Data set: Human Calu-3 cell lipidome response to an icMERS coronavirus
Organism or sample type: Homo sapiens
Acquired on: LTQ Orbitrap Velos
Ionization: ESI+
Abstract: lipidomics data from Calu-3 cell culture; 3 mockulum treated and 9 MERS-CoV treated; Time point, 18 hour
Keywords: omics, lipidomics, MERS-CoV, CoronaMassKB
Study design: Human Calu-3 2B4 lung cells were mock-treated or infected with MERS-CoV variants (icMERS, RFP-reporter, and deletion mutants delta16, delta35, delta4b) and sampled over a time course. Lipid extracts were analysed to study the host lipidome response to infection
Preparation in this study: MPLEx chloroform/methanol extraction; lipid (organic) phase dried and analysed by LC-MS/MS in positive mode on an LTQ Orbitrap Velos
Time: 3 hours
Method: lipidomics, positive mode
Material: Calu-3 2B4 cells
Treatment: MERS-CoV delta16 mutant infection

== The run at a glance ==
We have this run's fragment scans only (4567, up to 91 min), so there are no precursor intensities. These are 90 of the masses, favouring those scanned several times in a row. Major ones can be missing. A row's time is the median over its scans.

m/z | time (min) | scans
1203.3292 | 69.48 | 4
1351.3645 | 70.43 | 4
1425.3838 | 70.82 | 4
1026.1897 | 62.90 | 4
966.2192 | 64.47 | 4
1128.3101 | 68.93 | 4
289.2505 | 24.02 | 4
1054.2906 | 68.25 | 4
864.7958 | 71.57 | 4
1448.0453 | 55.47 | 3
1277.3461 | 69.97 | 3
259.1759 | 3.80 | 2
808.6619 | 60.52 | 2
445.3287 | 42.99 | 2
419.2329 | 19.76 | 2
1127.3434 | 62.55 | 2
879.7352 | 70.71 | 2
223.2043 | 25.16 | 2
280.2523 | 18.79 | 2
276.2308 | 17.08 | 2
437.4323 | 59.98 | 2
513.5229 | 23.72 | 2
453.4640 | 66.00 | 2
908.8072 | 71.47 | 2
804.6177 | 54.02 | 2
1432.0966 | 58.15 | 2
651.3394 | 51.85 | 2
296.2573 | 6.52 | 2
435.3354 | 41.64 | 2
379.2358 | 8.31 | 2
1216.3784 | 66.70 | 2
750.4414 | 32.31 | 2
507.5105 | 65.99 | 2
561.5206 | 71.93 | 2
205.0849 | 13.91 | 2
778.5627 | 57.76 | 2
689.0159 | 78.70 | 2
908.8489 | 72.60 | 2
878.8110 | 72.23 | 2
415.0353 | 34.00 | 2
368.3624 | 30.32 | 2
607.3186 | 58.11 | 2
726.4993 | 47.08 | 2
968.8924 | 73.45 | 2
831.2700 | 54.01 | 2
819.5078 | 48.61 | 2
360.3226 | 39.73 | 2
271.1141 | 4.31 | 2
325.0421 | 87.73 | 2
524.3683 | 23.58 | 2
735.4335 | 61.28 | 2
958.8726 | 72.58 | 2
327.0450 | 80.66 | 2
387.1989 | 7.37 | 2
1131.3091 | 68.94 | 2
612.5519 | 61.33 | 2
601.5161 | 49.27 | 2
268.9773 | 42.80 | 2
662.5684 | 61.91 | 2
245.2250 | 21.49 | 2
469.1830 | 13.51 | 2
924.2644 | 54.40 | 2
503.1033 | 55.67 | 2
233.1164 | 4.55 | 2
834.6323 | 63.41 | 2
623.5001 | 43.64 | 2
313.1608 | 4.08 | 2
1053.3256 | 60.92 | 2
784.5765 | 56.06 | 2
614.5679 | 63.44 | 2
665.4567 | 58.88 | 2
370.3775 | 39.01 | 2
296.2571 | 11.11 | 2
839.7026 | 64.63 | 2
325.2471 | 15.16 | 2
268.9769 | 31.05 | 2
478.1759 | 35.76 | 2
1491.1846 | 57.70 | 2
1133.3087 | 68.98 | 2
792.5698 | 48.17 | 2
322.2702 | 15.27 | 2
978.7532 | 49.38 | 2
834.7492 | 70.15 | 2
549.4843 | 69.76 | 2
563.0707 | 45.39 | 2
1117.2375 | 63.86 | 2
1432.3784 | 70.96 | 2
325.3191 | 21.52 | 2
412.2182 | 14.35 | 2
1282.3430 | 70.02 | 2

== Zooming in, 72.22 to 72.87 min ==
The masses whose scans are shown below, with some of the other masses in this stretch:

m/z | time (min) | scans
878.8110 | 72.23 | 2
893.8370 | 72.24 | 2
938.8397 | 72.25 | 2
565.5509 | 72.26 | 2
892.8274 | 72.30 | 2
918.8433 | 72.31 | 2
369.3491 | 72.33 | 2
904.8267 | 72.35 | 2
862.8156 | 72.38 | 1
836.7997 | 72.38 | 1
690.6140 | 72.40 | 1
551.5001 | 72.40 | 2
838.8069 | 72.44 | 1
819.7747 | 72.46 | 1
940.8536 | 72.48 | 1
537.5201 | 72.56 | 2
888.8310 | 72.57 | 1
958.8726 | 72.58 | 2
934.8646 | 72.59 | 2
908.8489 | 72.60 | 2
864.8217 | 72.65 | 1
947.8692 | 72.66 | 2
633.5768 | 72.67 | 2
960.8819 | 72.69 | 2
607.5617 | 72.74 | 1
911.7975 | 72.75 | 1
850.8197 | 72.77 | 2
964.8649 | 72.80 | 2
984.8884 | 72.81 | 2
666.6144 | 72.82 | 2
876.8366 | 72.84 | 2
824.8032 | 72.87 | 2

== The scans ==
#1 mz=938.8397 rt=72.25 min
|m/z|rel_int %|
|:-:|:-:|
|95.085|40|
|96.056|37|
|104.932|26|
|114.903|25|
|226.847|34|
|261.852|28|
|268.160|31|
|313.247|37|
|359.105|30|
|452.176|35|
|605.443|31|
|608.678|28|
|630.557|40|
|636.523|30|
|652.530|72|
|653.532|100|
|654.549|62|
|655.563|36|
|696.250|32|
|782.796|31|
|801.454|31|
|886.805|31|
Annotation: Best ion formula, uncertain: C61H110NO5+. What was isolated is the M+2 isotope of that ion.

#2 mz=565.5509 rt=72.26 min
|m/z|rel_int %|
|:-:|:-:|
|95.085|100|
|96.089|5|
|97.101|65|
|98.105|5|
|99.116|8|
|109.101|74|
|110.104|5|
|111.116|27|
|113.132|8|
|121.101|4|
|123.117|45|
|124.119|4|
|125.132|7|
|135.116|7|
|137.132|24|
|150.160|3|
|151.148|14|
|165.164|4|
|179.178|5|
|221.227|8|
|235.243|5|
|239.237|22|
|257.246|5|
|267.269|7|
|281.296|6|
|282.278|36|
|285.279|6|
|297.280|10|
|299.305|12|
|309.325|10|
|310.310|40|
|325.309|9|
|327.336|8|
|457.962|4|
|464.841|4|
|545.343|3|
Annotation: Small ions: 151.148 C11H19+, 137.132 C10H17+, 125.132 C9H17+, 123.117 C9H15+, 113.132 C8H17+, 111.116 C8H15+, 109.101 C8H13+, 99.116 C7H15+, 97.101 C7H13+, 95.085 C7H11+. Ranked ion formulas (unconfirmed): C37H73O3+, score 0.33.

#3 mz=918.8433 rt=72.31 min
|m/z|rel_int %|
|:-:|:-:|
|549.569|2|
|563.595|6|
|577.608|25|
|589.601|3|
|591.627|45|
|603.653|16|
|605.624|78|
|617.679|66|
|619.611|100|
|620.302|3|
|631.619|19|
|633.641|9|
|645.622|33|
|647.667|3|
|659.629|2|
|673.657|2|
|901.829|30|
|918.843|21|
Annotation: Best ion formula, uncertain: C58H112NO6+.

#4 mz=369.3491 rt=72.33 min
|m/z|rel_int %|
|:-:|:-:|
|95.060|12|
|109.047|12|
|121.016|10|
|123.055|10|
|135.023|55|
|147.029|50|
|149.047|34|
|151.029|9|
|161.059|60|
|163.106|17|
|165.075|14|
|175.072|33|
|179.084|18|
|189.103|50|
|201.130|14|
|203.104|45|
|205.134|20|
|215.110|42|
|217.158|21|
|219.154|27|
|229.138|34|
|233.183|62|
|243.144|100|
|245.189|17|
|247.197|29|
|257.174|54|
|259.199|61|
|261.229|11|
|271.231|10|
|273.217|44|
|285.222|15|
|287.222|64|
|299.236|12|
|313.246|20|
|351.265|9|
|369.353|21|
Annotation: Composition C27H45+; not identified further. A better scan would help confirm this. Some main peaks are unassigned, so the spectrum may be mixed.

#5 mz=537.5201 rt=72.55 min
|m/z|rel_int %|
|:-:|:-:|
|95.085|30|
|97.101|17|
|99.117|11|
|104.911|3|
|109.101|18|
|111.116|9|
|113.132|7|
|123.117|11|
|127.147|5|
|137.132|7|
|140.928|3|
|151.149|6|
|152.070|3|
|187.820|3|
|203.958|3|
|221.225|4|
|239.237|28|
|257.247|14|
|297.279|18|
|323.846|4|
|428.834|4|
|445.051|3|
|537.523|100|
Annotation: Ranked ion formulas (unconfirmed): C35H69O3+, score 0.76. The first would be C35H68O3 as [M+H]+. If C35H69O3+: fragments: 297.279 C19H37O2+, 257.247 C16H33O2+, 239.237 C16H31O+, 137.132 C10H17+, 127.147 C9H19+, 123.117 C9H15+, 113.132 C8H17+, 111.116 C8H15+, 109.101 C8H13+, 99.117 C7H15+, 97.101 C7H13+, 95.085 C7H11+.

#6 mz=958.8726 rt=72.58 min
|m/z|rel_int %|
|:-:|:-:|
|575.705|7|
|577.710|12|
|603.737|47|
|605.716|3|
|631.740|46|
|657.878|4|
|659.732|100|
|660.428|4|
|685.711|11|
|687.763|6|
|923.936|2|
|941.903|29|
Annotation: Composition C61H116NO6+; not identified further. A better scan would help confirm this.

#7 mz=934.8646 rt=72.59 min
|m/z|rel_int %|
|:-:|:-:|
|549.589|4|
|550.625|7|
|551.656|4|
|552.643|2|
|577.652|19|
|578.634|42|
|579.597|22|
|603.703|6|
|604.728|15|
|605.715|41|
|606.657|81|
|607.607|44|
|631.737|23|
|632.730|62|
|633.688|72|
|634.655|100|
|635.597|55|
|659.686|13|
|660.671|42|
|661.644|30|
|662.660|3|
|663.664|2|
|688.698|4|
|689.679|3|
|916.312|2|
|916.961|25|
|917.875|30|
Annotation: Best ion formula, uncertain: C59H114NO6+. What was isolated is the M+2 isotope of that ion.

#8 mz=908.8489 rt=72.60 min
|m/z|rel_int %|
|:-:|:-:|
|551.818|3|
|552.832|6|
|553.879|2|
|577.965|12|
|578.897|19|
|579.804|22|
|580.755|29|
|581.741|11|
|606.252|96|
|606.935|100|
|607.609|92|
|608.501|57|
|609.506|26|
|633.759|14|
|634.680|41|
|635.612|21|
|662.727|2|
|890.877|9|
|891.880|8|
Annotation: Best ion formula, uncertain: C57H112NO6+. What was isolated is the M+2 isotope of that ion.

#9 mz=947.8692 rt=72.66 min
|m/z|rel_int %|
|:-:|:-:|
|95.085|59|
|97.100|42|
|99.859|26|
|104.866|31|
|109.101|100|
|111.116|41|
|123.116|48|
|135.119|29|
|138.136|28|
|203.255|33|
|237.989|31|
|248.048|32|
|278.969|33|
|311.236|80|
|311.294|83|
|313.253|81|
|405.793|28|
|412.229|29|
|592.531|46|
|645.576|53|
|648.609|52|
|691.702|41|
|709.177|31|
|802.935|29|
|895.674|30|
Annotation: Best ion formula, uncertain: C59H115N2O6+. This ion alone may not settle the call. Estimated probability 0.81.
Peak assignments:
  95.085: C7H11+
  97.100: C7H13+
  109.101: C8H13+
  111.116: C8H15+
  123.116: C9H15+
  311.236: C22H31O+
  311.294: C20H39O2+
  313.253: C22H33O+
  592.531: C37H70NO4+
  645.576: C37H77N2O6+

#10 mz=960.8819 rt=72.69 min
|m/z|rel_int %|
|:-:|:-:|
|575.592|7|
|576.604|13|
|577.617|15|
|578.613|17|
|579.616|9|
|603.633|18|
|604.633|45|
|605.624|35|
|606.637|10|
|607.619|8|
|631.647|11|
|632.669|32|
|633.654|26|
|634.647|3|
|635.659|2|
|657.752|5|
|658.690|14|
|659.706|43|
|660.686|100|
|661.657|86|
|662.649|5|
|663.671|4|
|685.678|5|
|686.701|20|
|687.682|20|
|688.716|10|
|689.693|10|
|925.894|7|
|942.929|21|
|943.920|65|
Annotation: Best ion formula, uncertain: C61H116NO6+. What was isolated is the M+2 isotope of that ion.

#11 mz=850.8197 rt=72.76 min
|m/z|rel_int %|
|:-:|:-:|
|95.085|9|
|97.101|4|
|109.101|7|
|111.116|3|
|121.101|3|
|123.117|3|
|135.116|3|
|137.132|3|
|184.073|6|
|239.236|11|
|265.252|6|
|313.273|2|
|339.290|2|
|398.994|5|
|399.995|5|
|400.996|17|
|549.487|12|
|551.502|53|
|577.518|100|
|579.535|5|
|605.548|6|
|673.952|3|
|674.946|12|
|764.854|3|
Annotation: Best ion formula, uncertain: C54H108NO5+. A better scan would help confirm this. Some main peaks are unassigned, so the spectrum may be mixed.

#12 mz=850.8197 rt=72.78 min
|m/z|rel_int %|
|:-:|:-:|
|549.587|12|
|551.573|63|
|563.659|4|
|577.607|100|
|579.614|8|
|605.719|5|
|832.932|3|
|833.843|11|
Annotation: Best ion formula, uncertain: C54H108NO5+. A better scan would help confirm this.

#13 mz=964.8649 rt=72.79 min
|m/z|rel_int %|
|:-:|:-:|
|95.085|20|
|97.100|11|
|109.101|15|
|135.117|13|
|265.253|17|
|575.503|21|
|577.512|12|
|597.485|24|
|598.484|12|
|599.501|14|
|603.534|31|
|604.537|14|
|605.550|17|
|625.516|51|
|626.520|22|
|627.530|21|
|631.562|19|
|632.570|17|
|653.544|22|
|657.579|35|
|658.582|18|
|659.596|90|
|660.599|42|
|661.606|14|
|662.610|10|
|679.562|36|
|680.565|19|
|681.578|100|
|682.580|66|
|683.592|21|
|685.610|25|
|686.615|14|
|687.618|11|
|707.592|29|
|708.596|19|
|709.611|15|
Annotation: Best ion formula, uncertain: C63H114NO5+. A better scan would help confirm this. Estimated probability 0.73.
Peak assignments:
  95.085: C7H11+
  97.100: C7H13+
  109.101: C8H13+
  135.117: C10H15+
  265.253: C18H33O+
  575.503: C37H67O4+
  597.485: C39H65O4+
  598.484: C38H64NO4+
  599.501: C39H67O4+
  603.534: C39H71O4+
  605.550: C39H73O4+
  625.516: C41H69O4+
  632.570: C41H76O4+•
  657.579: C43H77O4+
  659.596: C43H79O4+
  679.562: C45H75O4+
  681.578: C45H77O4+
  685.610: C45H81O4+
  709.611: C47H81O4+

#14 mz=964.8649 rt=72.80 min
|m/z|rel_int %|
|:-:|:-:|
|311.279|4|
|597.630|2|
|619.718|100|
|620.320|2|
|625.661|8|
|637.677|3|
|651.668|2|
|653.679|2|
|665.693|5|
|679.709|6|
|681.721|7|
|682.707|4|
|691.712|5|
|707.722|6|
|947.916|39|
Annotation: Best ion formula, uncertain: C63H114NO5+. A better scan would help confirm this.

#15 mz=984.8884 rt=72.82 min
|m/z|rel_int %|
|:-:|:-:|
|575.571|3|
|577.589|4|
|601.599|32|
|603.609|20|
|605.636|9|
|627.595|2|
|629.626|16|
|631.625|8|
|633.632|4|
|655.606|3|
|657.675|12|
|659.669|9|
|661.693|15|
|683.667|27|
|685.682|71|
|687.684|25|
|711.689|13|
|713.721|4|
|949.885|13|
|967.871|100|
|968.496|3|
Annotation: Best ion formula, uncertain: C63H118NO6+.
Peak assignments:
  577.589: C39H77O2+
  603.609: C41H79O2+
  659.669: C45H87O2+
  683.667: C47H87O2+
  685.682: C47H89O2+
  711.689: C48H89NO2+•
  967.871: C63H115O6+

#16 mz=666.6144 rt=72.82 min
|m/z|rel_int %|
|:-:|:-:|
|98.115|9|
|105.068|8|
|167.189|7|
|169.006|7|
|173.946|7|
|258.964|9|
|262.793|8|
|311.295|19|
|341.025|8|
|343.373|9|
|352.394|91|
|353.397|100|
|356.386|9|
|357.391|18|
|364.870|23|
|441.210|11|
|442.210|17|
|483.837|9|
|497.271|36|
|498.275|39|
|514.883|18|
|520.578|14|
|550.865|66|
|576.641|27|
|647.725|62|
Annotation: Best ion formula, uncertain: C45H80NO2+. A better scan would help confirm this.

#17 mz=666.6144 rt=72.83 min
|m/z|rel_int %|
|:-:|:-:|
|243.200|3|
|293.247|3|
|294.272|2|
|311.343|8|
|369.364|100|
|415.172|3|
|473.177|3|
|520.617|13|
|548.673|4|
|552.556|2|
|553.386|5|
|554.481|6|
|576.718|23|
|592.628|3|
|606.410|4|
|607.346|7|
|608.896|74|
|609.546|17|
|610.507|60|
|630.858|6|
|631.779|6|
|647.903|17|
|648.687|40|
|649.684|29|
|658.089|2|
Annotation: Best ion formula, uncertain: C45H80NO2+. A better scan would help confirm this.

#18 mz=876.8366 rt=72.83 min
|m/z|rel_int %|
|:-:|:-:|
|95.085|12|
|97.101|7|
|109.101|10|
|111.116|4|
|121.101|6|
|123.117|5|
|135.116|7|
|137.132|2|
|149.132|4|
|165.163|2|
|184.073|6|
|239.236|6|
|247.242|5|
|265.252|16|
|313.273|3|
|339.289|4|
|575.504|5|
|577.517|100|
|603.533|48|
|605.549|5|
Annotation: Small ions: 135.116 C10H15+, 121.101 C9H13+, 109.101 C8H13+, 97.101 C7H13+, 95.085 C7H11+.

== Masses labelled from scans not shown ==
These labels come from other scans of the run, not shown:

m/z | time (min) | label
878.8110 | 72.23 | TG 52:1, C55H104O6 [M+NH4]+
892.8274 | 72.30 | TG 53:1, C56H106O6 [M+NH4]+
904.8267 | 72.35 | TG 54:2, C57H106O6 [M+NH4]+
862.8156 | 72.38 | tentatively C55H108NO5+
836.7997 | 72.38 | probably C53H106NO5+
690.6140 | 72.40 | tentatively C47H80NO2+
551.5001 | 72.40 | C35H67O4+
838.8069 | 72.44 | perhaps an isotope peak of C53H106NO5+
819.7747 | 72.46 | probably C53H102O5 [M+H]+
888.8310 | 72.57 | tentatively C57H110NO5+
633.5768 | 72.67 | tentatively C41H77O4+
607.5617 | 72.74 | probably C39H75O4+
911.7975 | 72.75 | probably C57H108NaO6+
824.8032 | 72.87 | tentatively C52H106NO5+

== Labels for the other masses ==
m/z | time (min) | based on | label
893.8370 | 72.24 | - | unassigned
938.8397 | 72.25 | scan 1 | perhaps an isotope peak of C61H110NO5+
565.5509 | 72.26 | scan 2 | unassigned
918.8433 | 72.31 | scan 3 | tentatively C58H112NO6+
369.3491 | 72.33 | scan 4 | probably C27H45+ (the spectrum may be mixed)
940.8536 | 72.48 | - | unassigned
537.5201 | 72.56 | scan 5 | unassigned
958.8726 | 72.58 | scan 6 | probably C61H116NO6+
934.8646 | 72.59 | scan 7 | perhaps an isotope peak of C59H114NO6+
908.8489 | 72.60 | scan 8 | perhaps an isotope peak of C57H112NO6+
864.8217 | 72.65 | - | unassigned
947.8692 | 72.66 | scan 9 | tentatively C59H115N2O6+
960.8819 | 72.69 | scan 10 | perhaps an isotope peak of C61H116NO6+
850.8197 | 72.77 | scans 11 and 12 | tentatively C54H108NO5+ (the spectrum may be mixed)
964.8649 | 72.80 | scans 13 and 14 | tentatively C63H114NO5+
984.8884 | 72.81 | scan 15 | tentatively C63H118NO6+
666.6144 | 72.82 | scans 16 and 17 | tentatively C45H80NO2+
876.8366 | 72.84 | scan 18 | unassigned